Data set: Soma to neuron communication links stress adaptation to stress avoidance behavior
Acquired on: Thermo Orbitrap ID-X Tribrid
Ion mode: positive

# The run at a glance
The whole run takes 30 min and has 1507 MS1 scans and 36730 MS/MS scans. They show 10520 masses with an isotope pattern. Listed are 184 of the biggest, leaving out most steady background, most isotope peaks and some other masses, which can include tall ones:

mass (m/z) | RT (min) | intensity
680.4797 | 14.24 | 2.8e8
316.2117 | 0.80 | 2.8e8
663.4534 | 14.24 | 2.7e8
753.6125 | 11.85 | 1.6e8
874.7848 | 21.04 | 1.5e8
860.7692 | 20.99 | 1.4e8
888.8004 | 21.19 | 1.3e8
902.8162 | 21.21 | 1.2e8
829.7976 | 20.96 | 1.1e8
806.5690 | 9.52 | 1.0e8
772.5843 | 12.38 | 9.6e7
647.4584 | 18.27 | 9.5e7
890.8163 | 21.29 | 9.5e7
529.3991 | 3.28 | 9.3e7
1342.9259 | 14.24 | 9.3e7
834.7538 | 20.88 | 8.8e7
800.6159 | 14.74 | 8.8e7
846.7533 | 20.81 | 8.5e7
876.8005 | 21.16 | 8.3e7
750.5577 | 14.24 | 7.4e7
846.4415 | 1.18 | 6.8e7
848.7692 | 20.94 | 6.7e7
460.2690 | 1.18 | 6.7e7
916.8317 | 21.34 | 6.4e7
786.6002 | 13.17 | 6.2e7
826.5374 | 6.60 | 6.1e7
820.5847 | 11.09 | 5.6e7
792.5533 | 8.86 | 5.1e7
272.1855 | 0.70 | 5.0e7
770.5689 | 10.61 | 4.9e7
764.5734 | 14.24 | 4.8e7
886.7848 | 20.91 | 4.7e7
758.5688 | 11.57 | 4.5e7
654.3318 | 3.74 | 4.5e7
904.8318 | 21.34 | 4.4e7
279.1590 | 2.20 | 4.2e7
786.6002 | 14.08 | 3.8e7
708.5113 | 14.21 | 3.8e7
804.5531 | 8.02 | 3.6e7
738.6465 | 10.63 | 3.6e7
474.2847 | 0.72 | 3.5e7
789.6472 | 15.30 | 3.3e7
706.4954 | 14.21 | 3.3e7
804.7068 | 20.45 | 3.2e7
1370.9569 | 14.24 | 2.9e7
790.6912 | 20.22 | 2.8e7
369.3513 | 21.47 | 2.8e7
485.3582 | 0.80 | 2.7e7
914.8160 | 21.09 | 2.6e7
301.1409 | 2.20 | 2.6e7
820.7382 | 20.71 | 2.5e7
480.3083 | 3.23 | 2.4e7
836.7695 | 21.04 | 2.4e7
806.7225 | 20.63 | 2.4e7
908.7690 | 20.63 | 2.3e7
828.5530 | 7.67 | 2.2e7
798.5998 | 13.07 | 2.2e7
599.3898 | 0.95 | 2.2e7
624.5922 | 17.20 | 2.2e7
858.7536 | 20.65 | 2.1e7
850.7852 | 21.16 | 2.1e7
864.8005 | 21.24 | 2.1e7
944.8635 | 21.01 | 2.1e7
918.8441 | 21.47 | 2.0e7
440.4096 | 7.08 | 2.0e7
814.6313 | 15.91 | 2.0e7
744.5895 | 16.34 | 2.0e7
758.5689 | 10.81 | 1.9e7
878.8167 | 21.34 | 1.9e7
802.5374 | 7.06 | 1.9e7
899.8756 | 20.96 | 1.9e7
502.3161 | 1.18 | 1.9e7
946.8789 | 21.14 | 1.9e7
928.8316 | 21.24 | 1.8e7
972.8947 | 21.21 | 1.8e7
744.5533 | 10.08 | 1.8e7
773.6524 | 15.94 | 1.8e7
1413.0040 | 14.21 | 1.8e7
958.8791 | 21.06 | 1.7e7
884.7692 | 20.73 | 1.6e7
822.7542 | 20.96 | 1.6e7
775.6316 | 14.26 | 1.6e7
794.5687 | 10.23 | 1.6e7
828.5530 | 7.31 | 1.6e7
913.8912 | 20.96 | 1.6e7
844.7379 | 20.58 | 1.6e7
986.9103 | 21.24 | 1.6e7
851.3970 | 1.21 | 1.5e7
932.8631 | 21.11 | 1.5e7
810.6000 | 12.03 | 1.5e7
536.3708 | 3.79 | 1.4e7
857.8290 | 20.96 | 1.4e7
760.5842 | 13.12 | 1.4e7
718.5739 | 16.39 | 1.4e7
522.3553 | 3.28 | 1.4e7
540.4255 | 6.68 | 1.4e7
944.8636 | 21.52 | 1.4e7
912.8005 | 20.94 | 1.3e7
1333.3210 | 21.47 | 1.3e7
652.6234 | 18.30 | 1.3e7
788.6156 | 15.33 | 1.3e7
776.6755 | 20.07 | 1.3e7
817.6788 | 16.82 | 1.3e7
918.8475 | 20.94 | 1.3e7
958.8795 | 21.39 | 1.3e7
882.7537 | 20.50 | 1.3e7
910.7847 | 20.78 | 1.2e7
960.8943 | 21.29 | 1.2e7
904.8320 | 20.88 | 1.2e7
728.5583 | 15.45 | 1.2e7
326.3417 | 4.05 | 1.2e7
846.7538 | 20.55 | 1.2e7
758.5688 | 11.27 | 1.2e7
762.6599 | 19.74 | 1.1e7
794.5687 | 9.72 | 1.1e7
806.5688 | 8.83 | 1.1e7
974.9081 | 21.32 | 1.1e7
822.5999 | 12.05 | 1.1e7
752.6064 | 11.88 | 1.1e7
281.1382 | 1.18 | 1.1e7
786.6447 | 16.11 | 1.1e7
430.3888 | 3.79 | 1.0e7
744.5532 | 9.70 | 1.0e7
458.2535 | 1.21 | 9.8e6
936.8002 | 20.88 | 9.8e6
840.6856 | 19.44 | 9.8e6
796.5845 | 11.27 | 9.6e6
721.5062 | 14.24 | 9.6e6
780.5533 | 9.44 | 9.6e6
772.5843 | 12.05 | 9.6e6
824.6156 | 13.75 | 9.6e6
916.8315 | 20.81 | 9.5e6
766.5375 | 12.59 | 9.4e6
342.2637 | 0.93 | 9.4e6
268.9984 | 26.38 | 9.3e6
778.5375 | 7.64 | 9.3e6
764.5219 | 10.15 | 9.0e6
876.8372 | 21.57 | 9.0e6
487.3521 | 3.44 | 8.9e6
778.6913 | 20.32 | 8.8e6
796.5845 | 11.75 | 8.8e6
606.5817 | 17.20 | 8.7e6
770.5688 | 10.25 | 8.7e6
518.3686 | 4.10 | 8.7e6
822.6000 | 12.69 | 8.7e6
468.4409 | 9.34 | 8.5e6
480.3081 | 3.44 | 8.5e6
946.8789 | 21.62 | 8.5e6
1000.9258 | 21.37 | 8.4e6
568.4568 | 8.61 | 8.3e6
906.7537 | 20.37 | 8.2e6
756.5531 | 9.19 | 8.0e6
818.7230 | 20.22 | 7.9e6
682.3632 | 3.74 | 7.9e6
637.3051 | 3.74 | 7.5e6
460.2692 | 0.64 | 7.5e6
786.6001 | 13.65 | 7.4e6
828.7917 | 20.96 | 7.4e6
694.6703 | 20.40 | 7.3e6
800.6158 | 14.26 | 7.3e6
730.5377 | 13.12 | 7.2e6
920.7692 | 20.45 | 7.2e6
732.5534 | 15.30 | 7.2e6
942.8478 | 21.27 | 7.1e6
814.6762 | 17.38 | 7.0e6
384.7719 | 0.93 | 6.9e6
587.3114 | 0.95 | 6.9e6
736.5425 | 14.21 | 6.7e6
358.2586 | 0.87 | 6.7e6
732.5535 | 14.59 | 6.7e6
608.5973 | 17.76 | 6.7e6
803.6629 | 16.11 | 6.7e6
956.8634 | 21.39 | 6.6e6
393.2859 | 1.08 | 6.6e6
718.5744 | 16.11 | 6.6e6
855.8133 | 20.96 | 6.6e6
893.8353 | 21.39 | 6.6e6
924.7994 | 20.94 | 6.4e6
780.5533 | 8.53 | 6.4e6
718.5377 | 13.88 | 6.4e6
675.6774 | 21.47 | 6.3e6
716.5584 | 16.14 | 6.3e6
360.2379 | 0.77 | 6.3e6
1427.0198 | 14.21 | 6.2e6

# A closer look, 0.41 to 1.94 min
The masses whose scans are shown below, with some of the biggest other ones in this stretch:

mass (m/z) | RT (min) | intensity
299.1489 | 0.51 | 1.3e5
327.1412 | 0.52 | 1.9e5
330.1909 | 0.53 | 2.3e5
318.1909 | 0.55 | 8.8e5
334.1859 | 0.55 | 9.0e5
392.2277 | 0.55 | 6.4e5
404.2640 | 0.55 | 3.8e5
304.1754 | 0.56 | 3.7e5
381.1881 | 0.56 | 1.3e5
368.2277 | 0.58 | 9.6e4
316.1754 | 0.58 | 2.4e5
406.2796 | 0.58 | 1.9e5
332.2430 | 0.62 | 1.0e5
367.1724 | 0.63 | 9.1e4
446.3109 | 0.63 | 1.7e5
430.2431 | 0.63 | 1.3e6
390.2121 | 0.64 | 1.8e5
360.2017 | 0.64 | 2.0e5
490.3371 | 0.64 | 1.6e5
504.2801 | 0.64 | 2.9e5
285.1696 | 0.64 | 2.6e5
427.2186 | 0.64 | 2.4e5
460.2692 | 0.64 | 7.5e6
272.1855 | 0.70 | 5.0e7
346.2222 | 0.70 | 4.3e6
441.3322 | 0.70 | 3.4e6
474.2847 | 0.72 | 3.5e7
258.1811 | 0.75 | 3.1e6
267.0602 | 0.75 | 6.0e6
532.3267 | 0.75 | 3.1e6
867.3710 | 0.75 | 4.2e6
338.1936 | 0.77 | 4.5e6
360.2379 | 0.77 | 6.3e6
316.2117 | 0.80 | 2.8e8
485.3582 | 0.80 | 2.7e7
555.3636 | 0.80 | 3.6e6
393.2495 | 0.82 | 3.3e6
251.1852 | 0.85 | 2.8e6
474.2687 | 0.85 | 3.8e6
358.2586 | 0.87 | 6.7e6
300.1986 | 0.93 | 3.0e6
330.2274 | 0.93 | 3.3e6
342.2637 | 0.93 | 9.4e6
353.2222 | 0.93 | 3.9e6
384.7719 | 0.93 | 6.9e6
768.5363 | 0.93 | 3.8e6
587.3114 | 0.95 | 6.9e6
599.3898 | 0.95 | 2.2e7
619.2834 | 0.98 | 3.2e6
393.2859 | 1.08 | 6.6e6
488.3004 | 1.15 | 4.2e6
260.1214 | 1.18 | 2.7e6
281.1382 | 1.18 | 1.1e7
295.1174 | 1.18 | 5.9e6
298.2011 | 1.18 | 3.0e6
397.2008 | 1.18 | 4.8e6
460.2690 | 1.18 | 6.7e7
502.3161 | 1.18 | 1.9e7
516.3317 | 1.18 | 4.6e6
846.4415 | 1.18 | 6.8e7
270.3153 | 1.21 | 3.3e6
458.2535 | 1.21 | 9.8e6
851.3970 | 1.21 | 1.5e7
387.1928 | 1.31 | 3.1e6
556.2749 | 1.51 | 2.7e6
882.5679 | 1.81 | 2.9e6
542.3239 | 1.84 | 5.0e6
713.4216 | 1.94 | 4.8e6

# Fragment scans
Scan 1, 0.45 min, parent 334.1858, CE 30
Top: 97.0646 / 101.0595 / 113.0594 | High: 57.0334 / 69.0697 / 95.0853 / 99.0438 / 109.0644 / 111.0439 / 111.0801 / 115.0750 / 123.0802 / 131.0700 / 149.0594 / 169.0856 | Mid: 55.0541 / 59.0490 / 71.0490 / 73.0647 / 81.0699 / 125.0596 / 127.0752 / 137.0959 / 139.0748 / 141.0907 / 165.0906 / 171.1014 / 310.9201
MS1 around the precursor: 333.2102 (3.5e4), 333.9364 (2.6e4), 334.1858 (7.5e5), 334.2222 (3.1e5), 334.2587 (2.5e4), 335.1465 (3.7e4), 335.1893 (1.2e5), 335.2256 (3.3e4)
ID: Ion formula C15H28NO7+; adduct and structure open. Confidence 0.98.
Fragment ions:
  171.1014 C9H15O3+
  169.0856 C9H13O3+
  165.0906 C10H13O2+
  149.0594 C9H9O2+
  141.0907 C8H13O2+
  139.0748 C8H11O2+
  137.0959 C9H13O+
  131.0700 C6H11O3+
  127.0752 C7H11O2+
  125.0596 C7H9O2+
  123.0802 C8H11O+
  115.0750 C6H11O2+
  113.0594 C6H9O2+
  111.0801 C7H11O+
  111.0439 C6H7O2+
  109.0644 C7H9O+
  101.0595 C5H9O2+
  99.0438 C5H7O2+
  97.0646 C6H9O+
  95.0853 C7H11+
  81.0699 C6H9+
  73.0647 C4H9O+
  71.0490 C4H7O+
  69.0697 C5H9+
  59.0490 C3H7O+
  57.0334 C3H5O+
  55.0541 C4H7+

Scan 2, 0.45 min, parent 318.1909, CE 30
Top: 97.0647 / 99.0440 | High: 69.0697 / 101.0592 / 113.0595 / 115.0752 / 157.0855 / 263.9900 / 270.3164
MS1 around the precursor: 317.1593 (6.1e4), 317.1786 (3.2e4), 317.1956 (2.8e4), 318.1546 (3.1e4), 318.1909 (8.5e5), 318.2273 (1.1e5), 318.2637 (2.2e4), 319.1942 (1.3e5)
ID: C15H28NO6+; most likely C15H24O6 as [M+NH4]+. No structure assigned. Confidence 0.89.
Fragment ions:
  157.0855 C8H13O3+
  115.0752 C6H11O2+
  113.0595 C6H9O2+
  101.0592 C5H9O2+
  99.0440 C5H7O2+
  97.0647 C6H9O+
  69.0697 C5H9+

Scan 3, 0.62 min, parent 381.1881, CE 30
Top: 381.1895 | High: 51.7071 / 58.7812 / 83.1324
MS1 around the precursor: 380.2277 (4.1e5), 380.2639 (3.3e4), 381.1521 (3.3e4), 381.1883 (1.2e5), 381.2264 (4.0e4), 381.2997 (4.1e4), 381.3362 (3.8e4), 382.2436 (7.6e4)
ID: Best ion formula, uncertain: C18H30NaO7+. Another ion of the same compound would help confirm this. Much of the strong signal is not assigned to this ion. The spectrum may be mixed.

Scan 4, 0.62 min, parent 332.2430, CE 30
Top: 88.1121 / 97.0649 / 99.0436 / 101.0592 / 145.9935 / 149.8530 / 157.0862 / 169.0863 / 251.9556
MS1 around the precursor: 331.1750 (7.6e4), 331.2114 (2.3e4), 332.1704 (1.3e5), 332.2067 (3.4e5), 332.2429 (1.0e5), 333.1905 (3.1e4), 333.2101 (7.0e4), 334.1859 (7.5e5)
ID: Best ion formula, uncertain: C17H34NO5+. Confidence 0.74. The spectrum may be mixed.
Fragment ions:
  169.0863 C9H13O3+
  157.0862 C8H13O3+
  101.0592 C5H9O2+
  99.0436 C5H7O2+
  97.0649 C6H9O+
  88.1121 C5H14N+

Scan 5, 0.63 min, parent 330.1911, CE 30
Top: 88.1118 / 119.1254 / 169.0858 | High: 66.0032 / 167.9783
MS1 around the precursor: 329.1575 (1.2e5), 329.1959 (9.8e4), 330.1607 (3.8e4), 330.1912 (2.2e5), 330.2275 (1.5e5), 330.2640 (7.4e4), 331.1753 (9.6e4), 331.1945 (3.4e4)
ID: Best ion formula, uncertain: C16H28NO6+. Confidence 0.64. The spectrum may be mixed.
Fragment ions:
  169.0858 C9H13O3+
  88.1118 C5H14N+

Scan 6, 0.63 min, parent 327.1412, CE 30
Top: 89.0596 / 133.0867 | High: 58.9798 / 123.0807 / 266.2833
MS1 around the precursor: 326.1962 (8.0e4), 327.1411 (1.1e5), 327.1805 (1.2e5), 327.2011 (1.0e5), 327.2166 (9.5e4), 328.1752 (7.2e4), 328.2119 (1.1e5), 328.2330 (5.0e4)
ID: Best ion formula, uncertain: C14H24NaO7+. Another ion of the same compound would help confirm this. Confidence 0.73. The spectrum may be mixed.
Fragment ions:
  133.0867 C6H13O3+
  123.0807 C8H11O+
  89.0596 C4H9O2+

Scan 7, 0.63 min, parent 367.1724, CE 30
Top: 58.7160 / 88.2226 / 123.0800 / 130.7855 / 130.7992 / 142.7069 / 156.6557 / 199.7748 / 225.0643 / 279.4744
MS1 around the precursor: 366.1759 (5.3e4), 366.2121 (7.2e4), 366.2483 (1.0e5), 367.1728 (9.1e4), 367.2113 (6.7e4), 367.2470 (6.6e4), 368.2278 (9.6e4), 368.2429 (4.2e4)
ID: Ion formula C17H28NaO7+; adduct and structure open. Another ion of the same compound would help confirm this. Much of the strong signal is not assigned to this ion. The spectrum may be mixed.

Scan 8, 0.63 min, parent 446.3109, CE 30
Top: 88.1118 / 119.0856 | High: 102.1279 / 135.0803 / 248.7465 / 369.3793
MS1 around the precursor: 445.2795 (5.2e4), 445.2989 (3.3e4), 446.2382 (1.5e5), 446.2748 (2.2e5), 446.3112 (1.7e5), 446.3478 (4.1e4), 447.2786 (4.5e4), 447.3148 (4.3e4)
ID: Candidate ion formulas, none certain: C23H44NO7+, score 0.87. Assuming C23H44NO7+: assigned product ions: 135.0803 C9H11O+, 119.0856 C9H11+, 102.1279 C6H16N+, 88.1118 C5H14N+. The spectrum may be mixed.

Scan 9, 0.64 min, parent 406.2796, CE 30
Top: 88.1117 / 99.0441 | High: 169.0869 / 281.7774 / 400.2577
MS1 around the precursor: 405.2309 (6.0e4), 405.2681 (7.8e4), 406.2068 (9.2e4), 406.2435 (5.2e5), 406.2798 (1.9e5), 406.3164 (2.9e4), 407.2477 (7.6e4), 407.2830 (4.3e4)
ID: Best ion formula, uncertain: C20H40NO7+. This scan alone may not settle the call. Confidence 0.86. The spectrum may be mixed.
Fragment ions:
  99.0441 C5H7O2+
  88.1117 C5H14N+

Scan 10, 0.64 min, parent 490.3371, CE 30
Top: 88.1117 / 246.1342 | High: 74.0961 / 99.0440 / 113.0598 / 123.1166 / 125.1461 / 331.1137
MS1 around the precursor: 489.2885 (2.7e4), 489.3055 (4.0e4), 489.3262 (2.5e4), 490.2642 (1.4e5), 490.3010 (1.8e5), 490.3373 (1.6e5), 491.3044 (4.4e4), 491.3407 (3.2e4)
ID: Fragments with one fitting formula: 123.1166 C9H15+, 113.0598 C6H9O2+, 99.0440 C5H7O2+, 88.1117 C5H14N+, 74.0961 C4H12N+. The spectrum may be mixed.

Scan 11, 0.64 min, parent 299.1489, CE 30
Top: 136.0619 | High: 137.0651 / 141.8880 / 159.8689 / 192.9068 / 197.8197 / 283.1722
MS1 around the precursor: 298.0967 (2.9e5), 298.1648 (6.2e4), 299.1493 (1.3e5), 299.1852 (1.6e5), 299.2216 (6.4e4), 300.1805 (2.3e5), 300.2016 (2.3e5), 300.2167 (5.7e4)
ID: Best ion formula, uncertain: C15H23O6+. Another ion of the same compound would help confirm this. Much of the strong signal is not assigned to this ion. The spectrum may be mixed.

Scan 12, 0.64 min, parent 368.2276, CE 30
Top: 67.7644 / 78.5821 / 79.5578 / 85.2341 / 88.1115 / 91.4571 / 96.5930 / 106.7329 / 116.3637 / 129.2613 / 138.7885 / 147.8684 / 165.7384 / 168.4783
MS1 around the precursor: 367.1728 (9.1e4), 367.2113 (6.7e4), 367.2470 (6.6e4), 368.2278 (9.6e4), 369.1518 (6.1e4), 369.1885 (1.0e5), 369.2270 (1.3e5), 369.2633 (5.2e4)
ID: Best ion formula, uncertain: C16H34NO8+. Another ion of the same compound would help confirm this. Much of the strong signal is not assigned to this ion. The spectrum may be mixed.

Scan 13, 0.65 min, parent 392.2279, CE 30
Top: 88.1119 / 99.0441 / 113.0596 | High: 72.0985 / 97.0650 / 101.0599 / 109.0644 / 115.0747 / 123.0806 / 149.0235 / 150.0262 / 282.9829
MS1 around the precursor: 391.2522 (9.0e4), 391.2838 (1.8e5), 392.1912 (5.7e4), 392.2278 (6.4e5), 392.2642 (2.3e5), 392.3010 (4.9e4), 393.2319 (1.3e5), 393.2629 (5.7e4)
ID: Ion formula C18H34NO8+; adduct and structure open. This scan alone may not settle the call. Confidence 0.97.
Fragment ions:
  149.0235 C8H5O3+
  123.0806 C8H11O+
  115.0747 C6H11O2+
  113.0596 C6H9O2+
  109.0644 C7H9O+
  101.0599 C5H9O2+
  99.0441 C5H7O2+
  97.0650 C6H9O+

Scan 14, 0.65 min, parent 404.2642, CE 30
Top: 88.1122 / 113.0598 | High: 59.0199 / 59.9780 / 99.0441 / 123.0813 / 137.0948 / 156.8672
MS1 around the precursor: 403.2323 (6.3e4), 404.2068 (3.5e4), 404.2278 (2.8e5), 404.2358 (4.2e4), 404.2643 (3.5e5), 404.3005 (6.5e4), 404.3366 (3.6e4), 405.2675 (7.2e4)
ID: Best ion formula, uncertain: C20H38NO7+. This scan alone may not settle the call. Confidence 0.89. The spectrum may be mixed.
Fragment ions:
  113.0598 C6H9O2+
  99.0441 C5H7O2+
  88.1122 C5H14N+

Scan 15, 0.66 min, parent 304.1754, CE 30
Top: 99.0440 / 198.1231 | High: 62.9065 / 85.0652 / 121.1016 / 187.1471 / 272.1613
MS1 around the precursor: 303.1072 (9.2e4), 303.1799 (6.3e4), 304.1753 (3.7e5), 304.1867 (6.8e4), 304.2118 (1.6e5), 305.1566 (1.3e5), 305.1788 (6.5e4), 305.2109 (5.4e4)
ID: Best ion formula, uncertain: C14H26NO6+. Another ion of the same compound would help confirm this.

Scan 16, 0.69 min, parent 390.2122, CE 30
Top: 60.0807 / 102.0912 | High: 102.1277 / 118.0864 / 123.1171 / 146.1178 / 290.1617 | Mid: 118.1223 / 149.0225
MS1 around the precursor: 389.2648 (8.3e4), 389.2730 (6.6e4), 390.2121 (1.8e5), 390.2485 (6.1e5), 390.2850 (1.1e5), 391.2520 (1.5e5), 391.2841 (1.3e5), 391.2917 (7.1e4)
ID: Best ion formula, uncertain: C18H32NO8+. This scan alone may not settle the call. Confidence 0.80. The spectrum may be mixed.
Fragment ions:
  149.0225 C8H5O3+
  123.1171 C9H15+

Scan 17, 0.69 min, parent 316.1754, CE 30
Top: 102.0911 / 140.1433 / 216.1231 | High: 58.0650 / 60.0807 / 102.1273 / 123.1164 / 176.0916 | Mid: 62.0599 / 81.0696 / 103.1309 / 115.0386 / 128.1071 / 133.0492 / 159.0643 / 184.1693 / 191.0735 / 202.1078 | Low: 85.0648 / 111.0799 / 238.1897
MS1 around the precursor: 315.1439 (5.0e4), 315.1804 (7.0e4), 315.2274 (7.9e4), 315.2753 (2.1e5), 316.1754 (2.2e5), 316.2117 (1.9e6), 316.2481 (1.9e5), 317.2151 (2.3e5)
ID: Best ion formula, uncertain: C15H26NO6+. Confidence 0.85. The spectrum may be mixed.
Fragment ions:
  216.1231 C10H18NO4+
  202.1078 C9H16NO4+
  184.1693 C11H22NO+
  176.0916 C7H14NO4+
  159.0643 C7H11O4+
  140.1433 C9H18N+
  133.0492 C5H9O4+
  128.1071 C7H14NO+
  123.1164 C9H15+
  115.0386 C5H7O3+
  102.1273 C6H16N+
  102.0911 C5H12NO+
  81.0696 C6H9+
  62.0599 C2H8NO+
  60.0807 C3H10N+
  58.0650 C3H8N+

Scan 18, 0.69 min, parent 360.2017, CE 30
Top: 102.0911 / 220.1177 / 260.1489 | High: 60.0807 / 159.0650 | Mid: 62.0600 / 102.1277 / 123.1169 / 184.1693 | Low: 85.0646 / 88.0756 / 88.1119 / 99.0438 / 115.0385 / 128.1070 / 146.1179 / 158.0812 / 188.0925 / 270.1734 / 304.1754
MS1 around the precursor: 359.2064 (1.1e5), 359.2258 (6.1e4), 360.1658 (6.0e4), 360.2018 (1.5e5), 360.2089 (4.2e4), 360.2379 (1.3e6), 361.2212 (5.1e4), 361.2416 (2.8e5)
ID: Best ion formula, uncertain: C17H30NO7+. Another ion of the same compound would help confirm this. Confidence 0.78. The spectrum may be mixed.
Fragment ions:
  260.1489 C12H22NO5+
  220.1177 C9H18NO5+
  184.1693 C11H22NO+
  159.0650 C7H11O4+
  123.1169 C9H15+
  102.1277 C6H16N+
  102.0911 C5H12NO+
  62.0600 C2H8NO+
  60.0807 C3H10N+

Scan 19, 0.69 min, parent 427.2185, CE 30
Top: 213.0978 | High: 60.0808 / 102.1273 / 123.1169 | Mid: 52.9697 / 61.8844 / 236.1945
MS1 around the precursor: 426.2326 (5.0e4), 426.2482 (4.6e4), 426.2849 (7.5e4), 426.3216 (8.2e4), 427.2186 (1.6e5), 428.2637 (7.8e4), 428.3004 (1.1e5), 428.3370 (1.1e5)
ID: Candidate ion formulas, none certain: C19H31N4O7+, score 0.26. Fragments with one fitting formula: 123.1169 C9H15+, 102.1273 C6H16N+, 60.0808 C3H10N+.

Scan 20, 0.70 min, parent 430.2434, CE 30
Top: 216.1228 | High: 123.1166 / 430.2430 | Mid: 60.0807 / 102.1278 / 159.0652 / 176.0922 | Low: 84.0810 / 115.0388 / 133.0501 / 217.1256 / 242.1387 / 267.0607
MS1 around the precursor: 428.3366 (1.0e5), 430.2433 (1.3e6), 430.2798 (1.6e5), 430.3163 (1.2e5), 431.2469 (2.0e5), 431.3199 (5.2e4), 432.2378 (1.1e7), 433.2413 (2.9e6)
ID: Likely COC(=O)CCC(=O)OCCN1C(C)(C)CC(OC(=O)CCC(=O)OC)CC1(C)C (C21H35NO8, [M+H]+). Confidence 0.76. Class: Carboxylic acids and derivatives.
Candidates for C21H35NO8 [M+H]+, with the chance of each:
  COC(=O)CCC(=O)OCCN1C(C)(C)CC(OC(=O)CCC(=O)OC)CC1(C)C: 0.76
  other: 0.24
Fragment ions:
  430.2430 C21H36NO8+ precursor
  216.1228 C10H18NO4+
  176.0922 C7H14NO4+
  159.0652 C7H11O4+ (piece *CCOC(=O)CCC(=O)OC)
  123.1166 C9H15+
  102.1278 C6H16N+
  60.0807 C3H10N+

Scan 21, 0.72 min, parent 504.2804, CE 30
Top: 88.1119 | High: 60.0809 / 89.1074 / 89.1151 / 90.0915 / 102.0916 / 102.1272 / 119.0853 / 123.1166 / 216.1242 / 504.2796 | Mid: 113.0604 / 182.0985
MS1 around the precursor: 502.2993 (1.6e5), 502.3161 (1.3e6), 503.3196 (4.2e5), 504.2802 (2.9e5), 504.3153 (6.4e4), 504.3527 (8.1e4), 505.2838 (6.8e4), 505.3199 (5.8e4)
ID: Fragments with one fitting formula: 123.1166 C9H15+, 119.0853 C9H11+, 102.1272 C6H16N+, 102.0916 C5H12NO+, 90.0915 C4H12NO+, 89.1074 C4H13N2+, 88.1119 C5H14N+, 60.0809 C3H10N+.

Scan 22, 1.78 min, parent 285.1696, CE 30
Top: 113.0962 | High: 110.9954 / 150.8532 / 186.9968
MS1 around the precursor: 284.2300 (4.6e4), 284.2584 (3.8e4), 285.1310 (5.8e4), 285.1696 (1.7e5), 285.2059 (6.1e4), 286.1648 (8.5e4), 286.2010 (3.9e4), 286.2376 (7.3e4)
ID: Ion formula C15H25O5+; adduct and structure open. This scan alone may not settle the call. Confidence 0.98.
Candidates for C15H24O5 [M+H]+, with the chance of each:
  Dihydroartemisinin, CC1CCC2C(C)C(O)OC3OC4(C)CCC1C32OO4: 0.08
  O=C(OCC1CCCC(O)C1)OCC1CCC2OC2C1: 0.03
  other: 0.89
Fragment ions:
  113.0962 C7H13O+

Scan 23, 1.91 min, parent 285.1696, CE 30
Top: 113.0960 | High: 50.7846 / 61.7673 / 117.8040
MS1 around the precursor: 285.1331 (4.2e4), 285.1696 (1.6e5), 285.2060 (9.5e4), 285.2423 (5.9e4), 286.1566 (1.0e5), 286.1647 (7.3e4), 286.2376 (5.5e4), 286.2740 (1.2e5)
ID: Ion formula C15H25O5+; adduct and structure open. This scan alone may not settle the call. Confidence 0.91. The spectrum may be mixed.
Fragment ions:
  113.0960 C7H13O+

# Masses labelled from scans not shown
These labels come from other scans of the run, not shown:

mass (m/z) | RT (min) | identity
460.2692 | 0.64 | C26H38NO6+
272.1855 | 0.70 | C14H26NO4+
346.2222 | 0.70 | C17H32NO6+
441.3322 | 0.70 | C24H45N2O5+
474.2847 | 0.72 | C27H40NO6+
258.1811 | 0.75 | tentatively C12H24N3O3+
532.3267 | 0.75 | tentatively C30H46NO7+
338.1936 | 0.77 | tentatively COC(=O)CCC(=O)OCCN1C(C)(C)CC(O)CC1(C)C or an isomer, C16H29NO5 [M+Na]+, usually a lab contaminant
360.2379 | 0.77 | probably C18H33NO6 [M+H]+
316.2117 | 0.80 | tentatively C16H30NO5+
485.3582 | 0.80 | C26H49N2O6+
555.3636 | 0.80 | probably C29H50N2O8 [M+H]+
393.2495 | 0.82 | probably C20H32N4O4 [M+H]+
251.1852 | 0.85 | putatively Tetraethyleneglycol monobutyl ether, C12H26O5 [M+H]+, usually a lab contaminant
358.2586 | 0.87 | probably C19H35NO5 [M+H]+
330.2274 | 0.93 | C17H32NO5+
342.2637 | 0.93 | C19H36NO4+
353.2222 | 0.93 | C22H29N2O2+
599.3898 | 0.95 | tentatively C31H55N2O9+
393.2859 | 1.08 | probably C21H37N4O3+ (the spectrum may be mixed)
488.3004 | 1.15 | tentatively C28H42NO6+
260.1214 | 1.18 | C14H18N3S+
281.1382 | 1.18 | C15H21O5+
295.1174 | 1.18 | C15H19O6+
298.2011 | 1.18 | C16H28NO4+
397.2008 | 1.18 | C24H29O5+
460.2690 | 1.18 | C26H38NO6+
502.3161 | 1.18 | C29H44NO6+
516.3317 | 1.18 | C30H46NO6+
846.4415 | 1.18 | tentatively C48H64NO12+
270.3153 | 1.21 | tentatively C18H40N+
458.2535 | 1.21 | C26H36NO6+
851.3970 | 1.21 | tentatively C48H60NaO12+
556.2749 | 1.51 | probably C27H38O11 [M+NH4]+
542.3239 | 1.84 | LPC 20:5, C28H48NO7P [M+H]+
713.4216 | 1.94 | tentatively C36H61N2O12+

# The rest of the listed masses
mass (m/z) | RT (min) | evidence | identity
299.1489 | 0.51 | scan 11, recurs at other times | tentatively C15H23O6+ (the spectrum may be mixed) (perhaps background, or a peak's tail)
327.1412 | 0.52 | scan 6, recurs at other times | tentatively C14H24NaO7+ (the spectrum may be mixed) (perhaps background, or a peak's tail)
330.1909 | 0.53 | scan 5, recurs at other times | tentatively C16H28NO6+ (the spectrum may be mixed) (perhaps background, or a peak's tail)
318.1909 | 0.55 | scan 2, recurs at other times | probably C15H24O6 [M+NH4]+ (perhaps background, or a peak's tail)
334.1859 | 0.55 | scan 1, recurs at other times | C15H28NO7+ (perhaps background, or a peak's tail)
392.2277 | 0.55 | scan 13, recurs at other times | probably C18H34NO8+ (perhaps background, or a peak's tail)
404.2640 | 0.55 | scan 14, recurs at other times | tentatively C20H38NO7+ (the spectrum may be mixed) (perhaps background, or a peak's tail)
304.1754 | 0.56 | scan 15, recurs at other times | tentatively C14H26NO6+ (perhaps background, or a peak's tail)
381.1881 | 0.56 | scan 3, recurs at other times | tentatively C18H30NaO7+ (the spectrum may be mixed) (perhaps background, or a peak's tail)
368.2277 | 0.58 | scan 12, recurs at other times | tentatively C16H34NO8+ (the spectrum may be mixed) (perhaps background, or a peak's tail)
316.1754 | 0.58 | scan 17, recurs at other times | tentatively C15H26NO6+ (the spectrum may be mixed) (perhaps background, or a peak's tail)
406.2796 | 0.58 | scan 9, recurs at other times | tentatively C20H40NO7+ (the spectrum may be mixed) (perhaps background, or a peak's tail)
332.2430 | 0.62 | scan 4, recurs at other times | tentatively C17H34NO5+ (the spectrum may be mixed) (perhaps background, or a peak's tail)
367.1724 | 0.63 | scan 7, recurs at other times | probably C17H28NaO7+ (the spectrum may be mixed) (perhaps background, or a peak's tail)
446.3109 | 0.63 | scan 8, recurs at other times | unassigned (perhaps background, or a peak's tail)
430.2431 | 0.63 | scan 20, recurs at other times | likely COC(=O)CCC(=O)OCCN1C(C)(C)CC(OC(=O)CCC(=O)OC)CC1(C)C, C21H35NO8 [M+H]+, usually a lab contaminant (perhaps background, or a peak's tail)
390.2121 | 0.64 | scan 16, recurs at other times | tentatively C18H32NO8+ (the spectrum may be mixed) (perhaps background, or a peak's tail)
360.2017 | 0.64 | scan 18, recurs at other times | tentatively C17H30NO7+ (the spectrum may be mixed) (perhaps background, or a peak's tail)
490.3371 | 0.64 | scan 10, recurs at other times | unassigned (perhaps background, or a peak's tail)
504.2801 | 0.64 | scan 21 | unassigned
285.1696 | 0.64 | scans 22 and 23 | probably C15H25O5+
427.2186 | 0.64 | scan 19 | unassigned
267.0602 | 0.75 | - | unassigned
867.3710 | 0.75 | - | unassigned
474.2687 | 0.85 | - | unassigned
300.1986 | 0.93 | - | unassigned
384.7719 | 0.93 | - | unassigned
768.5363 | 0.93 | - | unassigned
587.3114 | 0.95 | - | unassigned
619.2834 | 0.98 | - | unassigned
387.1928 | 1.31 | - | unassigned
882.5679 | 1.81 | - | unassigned